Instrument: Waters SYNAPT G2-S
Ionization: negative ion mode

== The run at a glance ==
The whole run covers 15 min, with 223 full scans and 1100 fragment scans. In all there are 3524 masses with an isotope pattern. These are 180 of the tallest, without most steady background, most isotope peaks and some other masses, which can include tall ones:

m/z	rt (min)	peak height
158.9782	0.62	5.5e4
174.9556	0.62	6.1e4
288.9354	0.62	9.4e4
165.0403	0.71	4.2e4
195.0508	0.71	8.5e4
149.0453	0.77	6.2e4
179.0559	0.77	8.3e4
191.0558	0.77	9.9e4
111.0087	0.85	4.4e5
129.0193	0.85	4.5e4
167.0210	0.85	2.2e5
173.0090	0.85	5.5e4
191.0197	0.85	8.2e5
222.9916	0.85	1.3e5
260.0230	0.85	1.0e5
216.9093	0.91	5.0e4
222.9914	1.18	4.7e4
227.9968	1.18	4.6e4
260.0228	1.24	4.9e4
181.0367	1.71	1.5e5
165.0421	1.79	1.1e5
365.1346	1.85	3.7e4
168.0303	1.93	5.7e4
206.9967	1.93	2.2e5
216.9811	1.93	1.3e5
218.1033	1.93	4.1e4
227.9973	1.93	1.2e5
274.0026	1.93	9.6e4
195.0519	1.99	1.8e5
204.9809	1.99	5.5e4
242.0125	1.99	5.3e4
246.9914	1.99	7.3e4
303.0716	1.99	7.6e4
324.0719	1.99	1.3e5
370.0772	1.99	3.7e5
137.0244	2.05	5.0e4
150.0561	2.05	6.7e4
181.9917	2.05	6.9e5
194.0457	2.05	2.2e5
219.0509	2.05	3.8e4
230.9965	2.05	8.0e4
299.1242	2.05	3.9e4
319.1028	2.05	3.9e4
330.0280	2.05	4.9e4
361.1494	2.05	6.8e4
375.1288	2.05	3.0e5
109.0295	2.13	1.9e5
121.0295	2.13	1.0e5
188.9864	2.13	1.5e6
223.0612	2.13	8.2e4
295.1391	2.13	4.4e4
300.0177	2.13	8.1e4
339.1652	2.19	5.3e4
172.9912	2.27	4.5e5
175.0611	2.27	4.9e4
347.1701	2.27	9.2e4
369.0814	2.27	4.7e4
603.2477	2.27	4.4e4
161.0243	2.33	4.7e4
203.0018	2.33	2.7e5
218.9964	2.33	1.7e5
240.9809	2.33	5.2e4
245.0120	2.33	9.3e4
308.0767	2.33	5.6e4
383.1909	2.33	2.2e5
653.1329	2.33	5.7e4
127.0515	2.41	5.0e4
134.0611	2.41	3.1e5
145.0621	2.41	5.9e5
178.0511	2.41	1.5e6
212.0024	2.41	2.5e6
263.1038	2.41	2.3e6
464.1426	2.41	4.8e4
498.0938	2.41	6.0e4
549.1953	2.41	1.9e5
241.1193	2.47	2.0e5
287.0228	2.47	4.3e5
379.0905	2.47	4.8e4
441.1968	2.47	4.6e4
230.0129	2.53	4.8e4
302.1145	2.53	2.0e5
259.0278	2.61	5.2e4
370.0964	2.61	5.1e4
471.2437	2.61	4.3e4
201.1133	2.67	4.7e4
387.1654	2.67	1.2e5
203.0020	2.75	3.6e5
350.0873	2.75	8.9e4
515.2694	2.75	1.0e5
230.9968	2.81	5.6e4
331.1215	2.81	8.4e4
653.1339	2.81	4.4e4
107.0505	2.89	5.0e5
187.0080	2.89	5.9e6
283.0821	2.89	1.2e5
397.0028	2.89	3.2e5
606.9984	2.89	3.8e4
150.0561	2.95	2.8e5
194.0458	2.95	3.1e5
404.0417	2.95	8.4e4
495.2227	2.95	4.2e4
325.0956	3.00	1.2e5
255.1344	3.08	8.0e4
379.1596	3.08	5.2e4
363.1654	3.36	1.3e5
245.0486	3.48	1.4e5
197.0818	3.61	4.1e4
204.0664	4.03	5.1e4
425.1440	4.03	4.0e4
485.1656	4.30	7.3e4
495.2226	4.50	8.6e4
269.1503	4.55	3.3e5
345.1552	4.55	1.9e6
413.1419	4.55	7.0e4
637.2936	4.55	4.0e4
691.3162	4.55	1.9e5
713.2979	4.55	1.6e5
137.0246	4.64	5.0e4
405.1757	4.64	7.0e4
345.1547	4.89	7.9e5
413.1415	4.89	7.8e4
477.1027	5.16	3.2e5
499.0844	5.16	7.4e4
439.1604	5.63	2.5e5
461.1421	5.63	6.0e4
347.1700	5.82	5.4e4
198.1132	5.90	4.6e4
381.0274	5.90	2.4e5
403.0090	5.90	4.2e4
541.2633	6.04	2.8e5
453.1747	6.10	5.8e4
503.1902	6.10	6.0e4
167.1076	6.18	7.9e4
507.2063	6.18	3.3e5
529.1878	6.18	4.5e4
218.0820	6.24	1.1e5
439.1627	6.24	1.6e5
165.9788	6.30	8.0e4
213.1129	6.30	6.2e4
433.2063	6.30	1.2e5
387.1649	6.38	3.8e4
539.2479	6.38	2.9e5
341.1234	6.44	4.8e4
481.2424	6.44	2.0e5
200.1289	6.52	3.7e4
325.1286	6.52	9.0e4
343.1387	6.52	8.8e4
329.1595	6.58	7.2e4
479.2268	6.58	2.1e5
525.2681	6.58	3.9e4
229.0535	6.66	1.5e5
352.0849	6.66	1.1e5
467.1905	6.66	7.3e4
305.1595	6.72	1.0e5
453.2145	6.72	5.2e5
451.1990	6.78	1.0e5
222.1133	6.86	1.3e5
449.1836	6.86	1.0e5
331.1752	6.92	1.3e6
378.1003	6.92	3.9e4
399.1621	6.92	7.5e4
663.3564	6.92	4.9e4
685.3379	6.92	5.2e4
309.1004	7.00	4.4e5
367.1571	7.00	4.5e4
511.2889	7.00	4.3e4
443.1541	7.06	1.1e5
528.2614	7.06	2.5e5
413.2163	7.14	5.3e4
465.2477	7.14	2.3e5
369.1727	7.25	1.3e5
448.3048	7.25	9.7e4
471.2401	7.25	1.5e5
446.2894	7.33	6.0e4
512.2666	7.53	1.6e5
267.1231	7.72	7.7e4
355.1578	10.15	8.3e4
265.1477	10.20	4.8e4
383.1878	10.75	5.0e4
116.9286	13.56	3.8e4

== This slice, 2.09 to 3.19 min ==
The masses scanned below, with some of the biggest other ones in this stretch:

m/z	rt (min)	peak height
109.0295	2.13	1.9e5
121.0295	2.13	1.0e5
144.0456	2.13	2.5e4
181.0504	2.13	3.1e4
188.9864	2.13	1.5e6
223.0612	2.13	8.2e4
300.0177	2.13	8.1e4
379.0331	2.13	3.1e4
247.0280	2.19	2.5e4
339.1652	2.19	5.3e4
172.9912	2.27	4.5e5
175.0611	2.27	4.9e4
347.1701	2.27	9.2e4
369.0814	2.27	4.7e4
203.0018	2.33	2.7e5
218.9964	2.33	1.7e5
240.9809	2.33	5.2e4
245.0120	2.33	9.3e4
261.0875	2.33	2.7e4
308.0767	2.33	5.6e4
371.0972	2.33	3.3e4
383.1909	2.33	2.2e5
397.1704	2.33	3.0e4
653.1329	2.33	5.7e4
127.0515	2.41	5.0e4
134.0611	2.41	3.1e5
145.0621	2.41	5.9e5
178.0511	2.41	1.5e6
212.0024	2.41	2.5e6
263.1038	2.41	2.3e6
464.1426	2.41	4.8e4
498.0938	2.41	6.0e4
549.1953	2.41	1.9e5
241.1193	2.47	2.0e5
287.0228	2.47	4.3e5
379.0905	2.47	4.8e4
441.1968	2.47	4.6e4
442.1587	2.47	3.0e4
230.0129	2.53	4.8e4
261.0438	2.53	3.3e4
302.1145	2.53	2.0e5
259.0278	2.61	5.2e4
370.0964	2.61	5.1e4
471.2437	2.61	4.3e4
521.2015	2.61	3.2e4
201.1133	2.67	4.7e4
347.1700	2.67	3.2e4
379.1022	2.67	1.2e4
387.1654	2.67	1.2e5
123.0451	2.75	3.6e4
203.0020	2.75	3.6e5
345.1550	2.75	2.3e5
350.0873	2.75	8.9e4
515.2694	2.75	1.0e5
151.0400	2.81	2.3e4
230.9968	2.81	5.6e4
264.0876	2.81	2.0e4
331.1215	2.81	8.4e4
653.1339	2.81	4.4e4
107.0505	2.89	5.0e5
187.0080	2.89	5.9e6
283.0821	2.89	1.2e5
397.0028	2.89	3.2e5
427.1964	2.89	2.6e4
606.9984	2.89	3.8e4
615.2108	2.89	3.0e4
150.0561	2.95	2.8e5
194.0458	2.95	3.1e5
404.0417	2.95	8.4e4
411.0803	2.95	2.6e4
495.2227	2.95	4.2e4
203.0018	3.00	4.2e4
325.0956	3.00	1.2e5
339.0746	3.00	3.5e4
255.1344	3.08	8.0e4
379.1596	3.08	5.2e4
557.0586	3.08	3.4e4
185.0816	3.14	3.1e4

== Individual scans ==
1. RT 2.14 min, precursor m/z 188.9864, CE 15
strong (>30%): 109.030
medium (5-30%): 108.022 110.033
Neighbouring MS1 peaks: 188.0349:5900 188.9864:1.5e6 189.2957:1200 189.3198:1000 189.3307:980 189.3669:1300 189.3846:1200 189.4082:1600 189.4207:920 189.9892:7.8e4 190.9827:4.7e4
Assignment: Ion C6H5O5S-, likely [M-H]- of C6H6O5S; structure open. Likely class: Organic sulfuric acids and derivatives.
Peaks:
  109.030 C6H5O2- (loss of SO3)
Candidates for C6H6O5S [M-H]-, with the chance of each:
  Pyrocatechol sulfate, O=S(=O)(O)Oc1ccccc1O, p=0.46
  other, p=0.54

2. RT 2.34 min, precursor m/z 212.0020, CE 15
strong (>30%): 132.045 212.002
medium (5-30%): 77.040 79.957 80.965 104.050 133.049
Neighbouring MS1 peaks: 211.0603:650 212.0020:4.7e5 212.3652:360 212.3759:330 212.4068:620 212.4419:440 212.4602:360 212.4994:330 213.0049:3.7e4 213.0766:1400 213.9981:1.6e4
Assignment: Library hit: Indoxyl sulfate; C8H7NO4S; [M-H]-; O(c1c[nH]c2ccccc12)S(=O)(=O)O.
Peaks:
  212.002 precursor
  132.045 C8H6NO- (loss of SO3)
  104.050 C7H6N-
  80.965 HO3S-
  77.040 C6H5-

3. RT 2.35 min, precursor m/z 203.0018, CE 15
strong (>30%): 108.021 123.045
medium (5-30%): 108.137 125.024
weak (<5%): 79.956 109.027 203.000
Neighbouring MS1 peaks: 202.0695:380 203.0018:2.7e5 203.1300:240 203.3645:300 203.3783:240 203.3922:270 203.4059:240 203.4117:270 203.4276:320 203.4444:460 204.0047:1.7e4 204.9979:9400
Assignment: Ion C7H7O5S-, likely [M-H]- of C7H8O5S; structure open. Likely class: Organic sulfuric acids and derivatives.
Peaks:
  203.000 precursor
  125.024 C6H5O3- (loss of CH2O2S)
  123.045 C7H7O2- (loss of SO3)
Candidates for C7H8O5S [M-H]-, with the chance of each:
  2-Methoxyphenol sulfate, COc1ccccc1OS(=O)(=O)O, p=0.12
  3-Methoxyphenol sulfate, COc1cccc(OS(=O)(=O)O)c1, p=0.03
  other, p=0.85

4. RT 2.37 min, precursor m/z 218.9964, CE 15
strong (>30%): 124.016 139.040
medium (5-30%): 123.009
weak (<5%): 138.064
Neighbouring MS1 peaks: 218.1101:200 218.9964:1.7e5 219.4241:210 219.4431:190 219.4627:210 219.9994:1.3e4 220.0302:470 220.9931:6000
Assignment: Ion C7H7O6S-, likely [M-H]- of C7H8O6S; structure open.
Peaks:
  139.040 C7H7O3- (loss of SO3)
Candidates for C7H8O6S [M-H]-, with the chance of each:
  Methylpyrogallol sulfate 1, COc1cccc(O)c1OS(=O)(=O)O, p=0.09
  Methylpyrogallol sulfate 2, COc1cccc(OS(=O)(=O)O)c1O, p=0.07
  2-methylpyrogallol sulfate, COc1c(O)cccc1OS(=O)(=O)O, p=0.04
  other, p=0.80

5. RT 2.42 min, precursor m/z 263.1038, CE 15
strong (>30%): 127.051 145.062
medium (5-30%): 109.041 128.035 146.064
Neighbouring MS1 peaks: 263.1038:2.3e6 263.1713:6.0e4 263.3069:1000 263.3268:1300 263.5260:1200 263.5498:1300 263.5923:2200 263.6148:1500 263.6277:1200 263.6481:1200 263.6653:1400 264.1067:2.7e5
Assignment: [M-H]-, C13H16N2O4, N=C(O)CCC(N=C(O)Cc1ccccc1)C(=O)O, Phenylacetylglutamine [level 2].
Peaks:
  145.062 C5H9N2O3-
  128.035 C5H6NO3-
  127.051 C5H7N2O2-
  109.041 C5H5N2O-

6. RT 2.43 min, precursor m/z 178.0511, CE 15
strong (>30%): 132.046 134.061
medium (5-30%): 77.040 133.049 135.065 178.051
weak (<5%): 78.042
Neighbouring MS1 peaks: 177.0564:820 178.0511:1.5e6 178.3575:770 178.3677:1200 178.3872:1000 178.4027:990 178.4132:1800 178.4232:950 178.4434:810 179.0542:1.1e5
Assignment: The ion is C9H8NO3-.
Peaks:
  178.051 precursor
  134.061 C8H8NO- (loss of CO2)
  132.046 C8H6NO- (loss of CH2O2)
  77.040 C6H5-

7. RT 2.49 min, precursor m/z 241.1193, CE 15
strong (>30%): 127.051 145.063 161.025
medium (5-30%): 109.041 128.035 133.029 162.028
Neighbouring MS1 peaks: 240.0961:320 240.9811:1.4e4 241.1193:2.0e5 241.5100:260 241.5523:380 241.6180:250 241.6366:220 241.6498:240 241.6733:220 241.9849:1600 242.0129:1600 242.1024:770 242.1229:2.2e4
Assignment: Ion C11H17N2O4-, likely [M-H]- of C11H18N2O4; structure open.
Peaks:
  145.063 C5H9N2O3- (loss of C6H8O)
  133.029 C8H5O2-
  128.035 C5H6NO3-
  127.051 C5H7N2O2-
  109.041 C5H5N2O-
Candidates for C11H18N2O4 [M-H]-, with the chance of each:
  5-amino-2-(hex-2-enoylamino)-5-oxopentanoic acid, CCCC=CC(=O)NC(CCC(N)=O)C(=O)O (in silico), p=0.17
  other, p=0.83

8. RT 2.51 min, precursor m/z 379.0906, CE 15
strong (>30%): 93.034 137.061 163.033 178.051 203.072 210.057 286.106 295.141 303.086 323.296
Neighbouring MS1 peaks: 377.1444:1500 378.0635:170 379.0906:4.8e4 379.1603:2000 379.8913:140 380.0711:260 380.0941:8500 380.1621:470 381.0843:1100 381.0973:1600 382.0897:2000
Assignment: Ion C18H14F3N2O4-, likely [M-H]- of C18H15F3N2O4; structure open. A better scan would help confirm this.
Peaks:
  286.106 C17H14F2NO- (loss of CFNO3)
  137.061 C8H9O2-
  93.034 C6H5O-

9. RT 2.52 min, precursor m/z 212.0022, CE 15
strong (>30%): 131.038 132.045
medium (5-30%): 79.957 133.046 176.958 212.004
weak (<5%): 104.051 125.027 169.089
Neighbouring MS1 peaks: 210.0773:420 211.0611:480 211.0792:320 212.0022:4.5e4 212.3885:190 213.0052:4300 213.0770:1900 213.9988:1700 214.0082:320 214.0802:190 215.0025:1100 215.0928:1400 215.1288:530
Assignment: [M-H]- of C8H7NO4S; best candidate, uncertain: Indoxyl sulfate, O=S(=O)(O)Oc1c[nH]c2ccccc12.
Peaks:
  212.004 precursor
  132.045 C8H6NO- (loss of SO3)
  104.051 C7H6N-
Candidates for C8H7NO4S [M-H]-, with the chance of each:
  Indoxyl sulfate, O=S(=O)(O)Oc1c[nH]c2ccccc12, p=0.55
  other, p=0.45

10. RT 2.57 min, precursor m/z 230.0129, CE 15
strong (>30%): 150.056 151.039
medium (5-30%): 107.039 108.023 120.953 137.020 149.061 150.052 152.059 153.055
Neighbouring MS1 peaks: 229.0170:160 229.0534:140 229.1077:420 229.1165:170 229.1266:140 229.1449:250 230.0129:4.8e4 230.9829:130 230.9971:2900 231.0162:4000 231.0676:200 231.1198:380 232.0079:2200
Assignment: Ion C8H8NO5S-, likely [M-H]- of C8H9NO5S; structure open.
Peaks:
  151.039 C8H7O3- (loss of HNO2S)
  150.056 C8H8NO2- (loss of SO3)
Candidates for C8H9NO5S [M-H]-, with the chance of each:
  methyl 4-sulfamoyloxybenzoate, COC(=O)c1ccc(OS(N)(=O)=O)cc1, p=0.09
  Paracetamol sulfate, CC(=O)Nc1ccc(OS(=O)(=O)O)cc1, p=0.04
  other, p=0.87

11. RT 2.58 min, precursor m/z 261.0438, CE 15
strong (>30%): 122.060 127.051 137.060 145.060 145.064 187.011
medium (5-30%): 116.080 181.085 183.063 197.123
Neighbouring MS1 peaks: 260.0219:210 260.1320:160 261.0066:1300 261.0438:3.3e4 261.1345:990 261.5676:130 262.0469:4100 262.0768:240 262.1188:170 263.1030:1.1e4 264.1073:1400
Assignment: Ion formula probably C10H13O6S-. A better scan would help confirm this. Much of the strong signal is not assigned to this ion.

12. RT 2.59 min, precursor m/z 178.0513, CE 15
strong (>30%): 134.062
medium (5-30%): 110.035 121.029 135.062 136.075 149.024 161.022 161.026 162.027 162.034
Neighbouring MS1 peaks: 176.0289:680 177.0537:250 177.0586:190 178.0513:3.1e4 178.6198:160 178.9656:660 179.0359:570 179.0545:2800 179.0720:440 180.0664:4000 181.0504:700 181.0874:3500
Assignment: The ion is C9H8NO3-.

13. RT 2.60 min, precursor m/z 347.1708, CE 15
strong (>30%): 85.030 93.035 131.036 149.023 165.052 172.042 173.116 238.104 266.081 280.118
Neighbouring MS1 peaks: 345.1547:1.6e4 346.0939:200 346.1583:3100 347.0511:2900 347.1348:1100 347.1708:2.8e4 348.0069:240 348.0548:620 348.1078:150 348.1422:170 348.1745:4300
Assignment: Ion formula probably C16H27O8-. Much of the strong signal is not assigned to this ion.

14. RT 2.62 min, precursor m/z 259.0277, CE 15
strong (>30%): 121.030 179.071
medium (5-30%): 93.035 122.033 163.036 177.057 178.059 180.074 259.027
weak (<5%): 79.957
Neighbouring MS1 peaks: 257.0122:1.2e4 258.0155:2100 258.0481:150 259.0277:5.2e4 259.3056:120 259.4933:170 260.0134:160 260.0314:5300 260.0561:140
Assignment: Ion C10H11O6S-, likely [M-H]- of C10H12O6S; structure open.
Peaks:
  259.027 precursor
  179.071 C10H11O3- (loss of SO3)
  177.057 C10H9O3- (loss of H2O3S)
  121.030 C7H5O2-
  93.035 C6H5O-
Candidates for C10H12O6S [M-H]-, with the chance of each:
  CC(=O)CCc1ccc(OS(=O)(=O)O)c(O)c1 (in silico), p=0.06
  CC(=O)CCc1ccc(O)c(OS(=O)(=O)O)c1 (in silico), p=0.05
  other, p=0.89

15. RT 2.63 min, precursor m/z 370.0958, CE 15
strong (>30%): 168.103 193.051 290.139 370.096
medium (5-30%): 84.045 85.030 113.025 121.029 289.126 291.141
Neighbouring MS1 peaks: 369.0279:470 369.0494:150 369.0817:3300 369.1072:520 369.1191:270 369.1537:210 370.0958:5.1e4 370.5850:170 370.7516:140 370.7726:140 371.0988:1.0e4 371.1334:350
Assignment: Neutral losses: SO3 to 290.139. Formula: undetermined. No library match.

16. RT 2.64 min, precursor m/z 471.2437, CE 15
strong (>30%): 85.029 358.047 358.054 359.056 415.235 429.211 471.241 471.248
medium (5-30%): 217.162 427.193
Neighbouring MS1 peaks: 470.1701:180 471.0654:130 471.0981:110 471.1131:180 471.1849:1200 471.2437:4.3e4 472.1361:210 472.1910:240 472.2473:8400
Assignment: Formula: undetermined. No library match.

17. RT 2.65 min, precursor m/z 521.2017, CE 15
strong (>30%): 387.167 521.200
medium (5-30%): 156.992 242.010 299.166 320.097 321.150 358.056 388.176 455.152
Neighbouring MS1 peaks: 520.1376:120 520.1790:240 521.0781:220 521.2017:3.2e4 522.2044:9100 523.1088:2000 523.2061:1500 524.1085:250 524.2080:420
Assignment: Ion formula probably C26H33O11-. A better scan would help confirm this.
Peaks:
  521.200 precursor
  387.167 C18H27O9-
  321.150 C21H21O3-
  299.166 C19H23O3-

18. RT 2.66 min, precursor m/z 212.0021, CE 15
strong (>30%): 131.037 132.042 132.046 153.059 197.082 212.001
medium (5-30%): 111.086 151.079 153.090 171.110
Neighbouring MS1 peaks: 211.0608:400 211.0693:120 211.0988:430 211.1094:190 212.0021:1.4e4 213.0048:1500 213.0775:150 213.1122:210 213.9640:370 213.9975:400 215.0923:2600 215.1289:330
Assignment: Ion C8H6NO4S-, likely [M-H]- of C8H7NO4S; structure open. Much of the strong signal is not assigned to this ion.

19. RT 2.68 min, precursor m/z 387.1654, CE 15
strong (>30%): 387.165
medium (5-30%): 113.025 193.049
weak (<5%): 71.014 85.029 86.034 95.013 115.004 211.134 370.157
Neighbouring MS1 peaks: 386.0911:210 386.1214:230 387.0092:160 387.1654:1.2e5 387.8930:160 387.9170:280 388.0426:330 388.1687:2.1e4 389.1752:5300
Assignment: Ion formula probably C18H27O9-.
Peaks:
  387.165 precursor
  211.134 C12H19O3-
  193.049 C10H9O4-
  115.004 C4H3O4-
  113.025 C5H5O3-
  95.013 C5H3O2-
  85.029 C4H5O2-
  71.014 C3H3O2-

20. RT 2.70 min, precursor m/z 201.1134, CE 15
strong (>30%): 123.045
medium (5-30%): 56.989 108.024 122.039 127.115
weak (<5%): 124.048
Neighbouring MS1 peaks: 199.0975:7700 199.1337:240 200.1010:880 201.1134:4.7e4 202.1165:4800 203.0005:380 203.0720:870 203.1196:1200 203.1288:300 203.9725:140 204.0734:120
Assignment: The ion is C10H17O4-. A better scan would help confirm this.
Peaks:
  123.045 C7H7O2-

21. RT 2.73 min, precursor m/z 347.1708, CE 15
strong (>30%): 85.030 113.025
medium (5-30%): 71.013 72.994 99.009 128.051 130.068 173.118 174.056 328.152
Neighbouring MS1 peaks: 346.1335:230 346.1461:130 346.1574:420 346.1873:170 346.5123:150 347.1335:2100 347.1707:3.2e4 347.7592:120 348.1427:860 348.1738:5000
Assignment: Ion C16H27O8-, likely [M-H]- of C16H28O8; structure open.
Peaks:
  173.118 C9H17O3-
  113.025 C5H5O3-
  99.009 C4H3O3-
  85.030 C4H5O2-
  72.994 C2HO3-
  71.013 C3H3O2-

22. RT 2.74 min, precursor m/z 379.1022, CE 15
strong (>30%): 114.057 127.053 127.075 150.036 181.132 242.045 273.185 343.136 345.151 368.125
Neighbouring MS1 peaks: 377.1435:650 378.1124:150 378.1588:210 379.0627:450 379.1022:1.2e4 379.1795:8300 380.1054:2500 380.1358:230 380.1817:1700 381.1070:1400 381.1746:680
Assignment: Ion formula probably C16H20NaO9-. Another ion of the same compound would help confirm this. Much of the strong signal is not assigned to this ion.

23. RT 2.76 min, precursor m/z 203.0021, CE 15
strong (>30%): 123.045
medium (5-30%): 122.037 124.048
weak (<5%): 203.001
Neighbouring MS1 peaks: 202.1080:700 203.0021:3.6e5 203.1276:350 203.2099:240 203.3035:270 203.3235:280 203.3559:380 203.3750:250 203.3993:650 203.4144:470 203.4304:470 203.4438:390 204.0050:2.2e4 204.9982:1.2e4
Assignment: Ion C7H7O5S-, likely [M-H]- of C7H8O5S; structure open.
Peaks:
  203.001 precursor
  123.045 C7H7O2- (loss of SO3)
Candidates for C7H8O5S [M-H]-, with the chance of each:
  2-Methoxyphenol sulfate, COc1ccccc1OS(=O)(=O)O, p=0.26
  3-Methoxyphenol sulfate, COc1cccc(OS(=O)(=O)O)c1, p=0.07
  other, p=0.67

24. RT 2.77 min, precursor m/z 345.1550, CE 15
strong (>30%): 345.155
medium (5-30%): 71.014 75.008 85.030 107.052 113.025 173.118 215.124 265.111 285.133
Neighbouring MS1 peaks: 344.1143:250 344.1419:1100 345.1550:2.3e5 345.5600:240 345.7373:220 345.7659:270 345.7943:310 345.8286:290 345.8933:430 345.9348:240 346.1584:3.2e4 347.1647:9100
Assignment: Ion formula probably C16H25O8-.
Peaks:
  345.155 precursor
  285.133 C14H21O6- (loss of C2H4O2)
  173.118 C9H17O3-
  113.025 C5H5O3-
  107.052 C7H7O-
  85.030 C4H5O2-
  75.008 C2H3O3-
  71.014 C3H3O2-

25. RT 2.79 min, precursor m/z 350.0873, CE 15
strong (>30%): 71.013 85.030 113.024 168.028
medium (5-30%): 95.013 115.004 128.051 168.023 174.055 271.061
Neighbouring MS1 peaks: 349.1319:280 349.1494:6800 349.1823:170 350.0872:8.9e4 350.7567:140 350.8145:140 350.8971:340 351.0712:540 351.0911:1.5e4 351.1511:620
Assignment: Ion formula probably C16H16NO8-.
Peaks:
  271.061 C15H11O5- (loss of CH5NO3)
  174.055 C10H8NO2-
  128.051 C9H6N-
  115.004 C4H3O4-
  113.024 C5H5O3-
  95.013 C5H3O2-
  85.030 C4H5O2-
  71.013 C3H3O2-

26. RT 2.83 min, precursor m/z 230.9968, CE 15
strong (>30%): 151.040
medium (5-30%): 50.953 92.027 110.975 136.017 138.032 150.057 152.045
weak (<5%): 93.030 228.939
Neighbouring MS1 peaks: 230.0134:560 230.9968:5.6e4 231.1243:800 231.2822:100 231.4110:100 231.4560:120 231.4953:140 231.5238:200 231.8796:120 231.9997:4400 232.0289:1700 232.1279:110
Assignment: Ion C8H7O6S-, likely [M-H]- of C8H8O6S; structure open.
Peaks:
  151.040 C8H7O3- (loss of SO3)
  110.975 CH3O4S-
Candidates for C8H8O6S [M-H]-, with the chance of each:
  methyl-4-hydroxybenzoate O-sulfate, COC(=O)c1ccc(OS(=O)(=O)O)cc1, p=0.49
  Vanillin-4-sulfate, COc1cc(C=O)ccc1OS(=O)(=O)O, p=0.04
  COC(=O)c1cccc(OS(=O)(=O)O)c1 (in silico), p=0.03
  other, p=0.44

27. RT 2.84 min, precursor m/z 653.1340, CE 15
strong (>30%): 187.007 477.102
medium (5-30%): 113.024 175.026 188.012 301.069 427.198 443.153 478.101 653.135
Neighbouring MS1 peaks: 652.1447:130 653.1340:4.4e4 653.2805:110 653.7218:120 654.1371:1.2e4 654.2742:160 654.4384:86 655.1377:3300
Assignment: Ion formula probably C28H29O18-. A better scan would help confirm this. Much of the strong signal is not assigned to this ion.

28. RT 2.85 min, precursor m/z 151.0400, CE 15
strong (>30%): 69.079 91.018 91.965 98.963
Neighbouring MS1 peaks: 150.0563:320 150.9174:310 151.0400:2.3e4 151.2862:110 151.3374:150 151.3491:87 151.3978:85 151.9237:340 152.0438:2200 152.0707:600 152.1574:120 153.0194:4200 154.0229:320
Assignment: Comes out with scan 26, which has this ion among its fragments, so it may be a piece broken off in the ion source. Going by this scan only: Ion formula probably C8H7O3-. Much of the strong signal is not assigned to this ion.

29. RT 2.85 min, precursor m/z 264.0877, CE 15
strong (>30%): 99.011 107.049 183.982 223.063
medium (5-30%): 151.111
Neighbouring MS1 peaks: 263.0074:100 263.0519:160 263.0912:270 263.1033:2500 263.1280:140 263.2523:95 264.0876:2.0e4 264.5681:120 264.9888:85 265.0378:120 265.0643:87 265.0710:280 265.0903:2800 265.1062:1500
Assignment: The ion is C13H14NO5-. A better scan would help confirm this. Much of the strong signal is not assigned to this ion.

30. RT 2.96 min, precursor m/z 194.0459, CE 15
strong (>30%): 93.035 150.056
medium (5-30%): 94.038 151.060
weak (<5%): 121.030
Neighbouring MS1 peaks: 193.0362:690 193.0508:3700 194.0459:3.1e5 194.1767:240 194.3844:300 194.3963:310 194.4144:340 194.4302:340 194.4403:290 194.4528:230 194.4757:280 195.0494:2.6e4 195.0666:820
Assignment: The ion is C9H8NO4-.
Peaks:
  150.056 C8H8NO2- (loss of CO2)
  121.030 C7H5O2- (loss of C2H3NO2)
  93.035 C6H5O-

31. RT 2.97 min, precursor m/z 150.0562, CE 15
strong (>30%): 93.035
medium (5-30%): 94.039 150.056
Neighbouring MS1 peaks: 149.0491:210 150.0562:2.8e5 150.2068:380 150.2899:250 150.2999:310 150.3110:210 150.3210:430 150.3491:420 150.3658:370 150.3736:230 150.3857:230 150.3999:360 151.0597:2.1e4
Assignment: Elutes with scan 30, which has this ion among its fragments, so it may be a piece formed before the scan. Without that clue: Ion C8H8NO2-, likely [M-H]- of C8H9NO2; structure open.
Peaks:
  150.056 precursor
  93.035 C6H5O- (loss of C2H3NO)
Candidates for C8H9NO2 [M-H]-, with the chance of each:
  2-hydroxy-N-methylbenzamide, CNC(=O)c1ccccc1O, p=0.46
  other, p=0.54

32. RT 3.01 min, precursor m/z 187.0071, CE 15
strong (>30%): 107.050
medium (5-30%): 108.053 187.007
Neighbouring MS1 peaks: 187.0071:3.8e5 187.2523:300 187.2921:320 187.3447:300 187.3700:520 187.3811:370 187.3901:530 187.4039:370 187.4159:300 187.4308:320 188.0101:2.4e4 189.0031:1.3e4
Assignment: The ion is C7H7O4S-.
Peaks:
  187.007 precursor
  107.050 C7H7O- (loss of SO3)

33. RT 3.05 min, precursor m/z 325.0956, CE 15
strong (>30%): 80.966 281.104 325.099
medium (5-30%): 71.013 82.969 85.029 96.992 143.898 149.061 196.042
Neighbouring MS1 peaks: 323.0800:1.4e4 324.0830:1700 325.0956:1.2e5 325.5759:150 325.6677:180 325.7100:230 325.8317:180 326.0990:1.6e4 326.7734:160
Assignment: Ion C12H21O8S-, likely [M-H]- of C12H22O8S; structure open. A better scan would help confirm this.
Peaks:
  325.099 precursor
  281.104 C11H21O6S- (loss of CO2)
  149.061 C9H9O2-
  96.992 C4HO3-
  85.029 C4H5O2-
  80.966 HO3S-
  71.013 C3H3O2-

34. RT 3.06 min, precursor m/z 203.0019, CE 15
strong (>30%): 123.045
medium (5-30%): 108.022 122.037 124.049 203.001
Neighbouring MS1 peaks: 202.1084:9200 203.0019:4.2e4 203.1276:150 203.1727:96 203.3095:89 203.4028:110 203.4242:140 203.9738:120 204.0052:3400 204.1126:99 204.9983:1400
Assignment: Ion C7H7O5S-, likely [M-H]- of C7H8O5S; structure open.
Peaks:
  203.001 precursor
  123.045 C7H7O2- (loss of SO3)
Candidates for C7H8O5S [M-H]-, with the chance of each:
  2-Methoxyphenol sulfate, COc1ccccc1OS(=O)(=O)O, p=0.26
  3-Methoxyphenol sulfate, COc1cccc(OS(=O)(=O)O)c1, p=0.07
  other, p=0.67

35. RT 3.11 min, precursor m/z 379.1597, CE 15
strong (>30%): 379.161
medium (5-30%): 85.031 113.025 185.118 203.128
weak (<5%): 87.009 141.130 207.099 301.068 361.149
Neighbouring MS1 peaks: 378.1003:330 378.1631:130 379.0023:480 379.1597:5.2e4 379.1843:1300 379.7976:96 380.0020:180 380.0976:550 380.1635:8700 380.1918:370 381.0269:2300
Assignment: Ion C16H27O10-, likely [M-H]- of C16H28O10; structure open.
Peaks:
  379.161 precursor
  361.149 C16H25O9- (loss of H2O)
  203.128 C10H19O4-
  185.118 C10H17O3-
  141.130 C9H17O-
  113.025 C5H5O3-
  87.009 C3H3O3-
  85.031 C4H5O2-

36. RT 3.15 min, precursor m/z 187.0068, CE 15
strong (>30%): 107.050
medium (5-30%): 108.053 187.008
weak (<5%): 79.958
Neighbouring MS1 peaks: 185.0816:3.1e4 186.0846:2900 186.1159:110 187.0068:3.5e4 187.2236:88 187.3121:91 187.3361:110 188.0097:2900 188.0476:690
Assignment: Likely p-Cresol sulfate, Cc1ccc(OS(=O)(=O)O)cc1 (C7H8O4S, [M-H]-). A better scan would help confirm this.
Peaks:
  187.008 precursor
  107.050 C7H7O- (loss of SO3)
Candidates for C7H8O4S [M-H]-, with the chance of each:
  p-Cresol sulfate, Cc1ccc(OS(=O)(=O)O)cc1, p=0.78
  other, p=0.22

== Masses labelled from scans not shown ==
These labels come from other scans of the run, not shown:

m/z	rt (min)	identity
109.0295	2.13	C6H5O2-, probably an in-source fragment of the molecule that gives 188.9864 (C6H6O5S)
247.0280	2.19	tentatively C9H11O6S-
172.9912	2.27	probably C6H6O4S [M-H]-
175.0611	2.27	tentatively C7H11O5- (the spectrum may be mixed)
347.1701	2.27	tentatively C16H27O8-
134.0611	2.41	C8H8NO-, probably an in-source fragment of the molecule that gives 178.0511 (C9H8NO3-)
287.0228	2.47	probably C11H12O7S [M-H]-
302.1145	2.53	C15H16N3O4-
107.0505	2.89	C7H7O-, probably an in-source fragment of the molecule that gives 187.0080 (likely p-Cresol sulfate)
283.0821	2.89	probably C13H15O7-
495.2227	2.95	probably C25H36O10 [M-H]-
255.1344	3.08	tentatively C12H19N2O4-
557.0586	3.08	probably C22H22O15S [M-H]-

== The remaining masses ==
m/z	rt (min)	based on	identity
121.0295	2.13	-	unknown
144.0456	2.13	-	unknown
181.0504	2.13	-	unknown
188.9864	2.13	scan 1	probably C6H6O5S [M-H]-
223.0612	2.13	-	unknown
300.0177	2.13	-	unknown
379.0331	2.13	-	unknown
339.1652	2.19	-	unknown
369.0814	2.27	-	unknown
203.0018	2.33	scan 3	probably C7H8O5S [M-H]-
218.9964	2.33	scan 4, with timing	probably [M+HCOO]- of the molecule that gives 172.9912 (C6H6O4S)
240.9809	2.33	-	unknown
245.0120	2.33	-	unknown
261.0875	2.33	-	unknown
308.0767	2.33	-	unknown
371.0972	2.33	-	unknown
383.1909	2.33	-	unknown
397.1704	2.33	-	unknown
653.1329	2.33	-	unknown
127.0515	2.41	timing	probably an in-source fragment of the molecule that gives 263.1038 (putatively Phenylacetylglutamine)
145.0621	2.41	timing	probably an in-source fragment of the molecule that gives 263.1038 (putatively Phenylacetylglutamine)
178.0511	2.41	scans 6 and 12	C9H8NO3-
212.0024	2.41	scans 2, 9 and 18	putatively Indoxyl sulfate, C8H7NO4S [M-H]-
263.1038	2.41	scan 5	putatively Phenylacetylglutamine, C13H16N2O4 [M-H]-
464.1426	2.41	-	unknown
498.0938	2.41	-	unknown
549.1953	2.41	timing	probably [2M+Na-2H]- of the molecule that gives 263.1038 (putatively Phenylacetylglutamine)
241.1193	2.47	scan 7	probably C11H18N2O4 [M-H]-
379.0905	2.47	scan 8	probably C18H15F3N2O4 [M-H]-
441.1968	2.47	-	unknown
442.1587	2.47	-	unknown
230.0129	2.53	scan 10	probably C8H9NO5S [M-H]-
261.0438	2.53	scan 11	tentatively C10H13O6S- (the spectrum may be mixed)
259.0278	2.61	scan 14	probably C10H12O6S [M-H]-
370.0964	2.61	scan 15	unknown
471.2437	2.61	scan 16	unknown
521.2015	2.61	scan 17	tentatively C26H33O11-
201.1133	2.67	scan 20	probably C10H17O4-
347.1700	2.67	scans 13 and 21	probably C16H28O8 [M-H]-
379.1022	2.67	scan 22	tentatively C16H20NaO9- (the spectrum may be mixed)
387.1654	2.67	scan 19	tentatively C18H27O9-
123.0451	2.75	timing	probably an in-source fragment of the molecule that gives 203.0020 (C7H8O5S)
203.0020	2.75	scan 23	probably C7H8O5S [M-H]-
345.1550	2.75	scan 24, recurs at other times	tentatively C16H25O8- (perhaps background, or a peak's tail)
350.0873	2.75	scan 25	tentatively C16H16NO8-
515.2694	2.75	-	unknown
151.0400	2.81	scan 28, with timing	C8H7O3-, probably an in-source fragment of the molecule that gives 230.9968 (C8H8O6S)
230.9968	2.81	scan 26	probably C8H8O6S [M-H]-
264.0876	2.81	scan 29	probably C13H14NO5- (the spectrum may be mixed)
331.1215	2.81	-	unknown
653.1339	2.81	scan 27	tentatively C28H29O18- (the spectrum may be mixed)
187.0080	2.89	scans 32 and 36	likely p-Cresol sulfate, C7H8O4S [M-H]-
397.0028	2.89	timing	probably [2M+Na-2H]- of the molecule that gives 187.0080 (likely p-Cresol sulfate)
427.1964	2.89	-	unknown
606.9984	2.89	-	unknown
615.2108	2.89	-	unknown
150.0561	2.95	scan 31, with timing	C8H8NO2-, probably an in-source fragment of the molecule that gives 194.0458 (C9H8NO4-)
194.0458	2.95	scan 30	C9H8NO4-
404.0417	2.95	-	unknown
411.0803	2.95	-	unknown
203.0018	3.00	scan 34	probably C7H8O5S [M-H]-
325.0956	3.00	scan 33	probably C12H22O8S [M-H]-
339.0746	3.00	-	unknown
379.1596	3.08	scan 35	probably C16H28O10 [M-H]-
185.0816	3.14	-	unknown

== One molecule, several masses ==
- At 2.13 min, 2 masses probably come from one molecule, C6H6O5S: 188.9864 [M-H]- and 109.0295 fragment.
- At 2.27 min, 2 masses probably come from one molecule, C6H6O4S: 172.9912 [M-H]- and 218.9964 [M+HCOO]-.
- At 2.41 min, 4 masses probably come from one molecule, putatively Phenylacetylglutamine (C13H16N2O4): 263.1038 [M-H]-, 549.1953 [2M+Na-2H]-, 127.0515 fragment and 145.0621 fragment.
- At 2.75 min, 2 masses probably come from one molecule, C7H8O5S: 203.0020 [M-H]- and 123.0451 fragment.
- At 2.81 min, 2 masses probably come from one molecule, C8H8O6S: 230.9968 [M-H]- and 151.0400 fragment.
- At 2.89 min, 3 masses probably come from one molecule, likely p-Cresol sulfate (C7H8O4S): 187.0080 [M-H]-, 397.0028 [2M+Na-2H]- and 107.0505 fragment.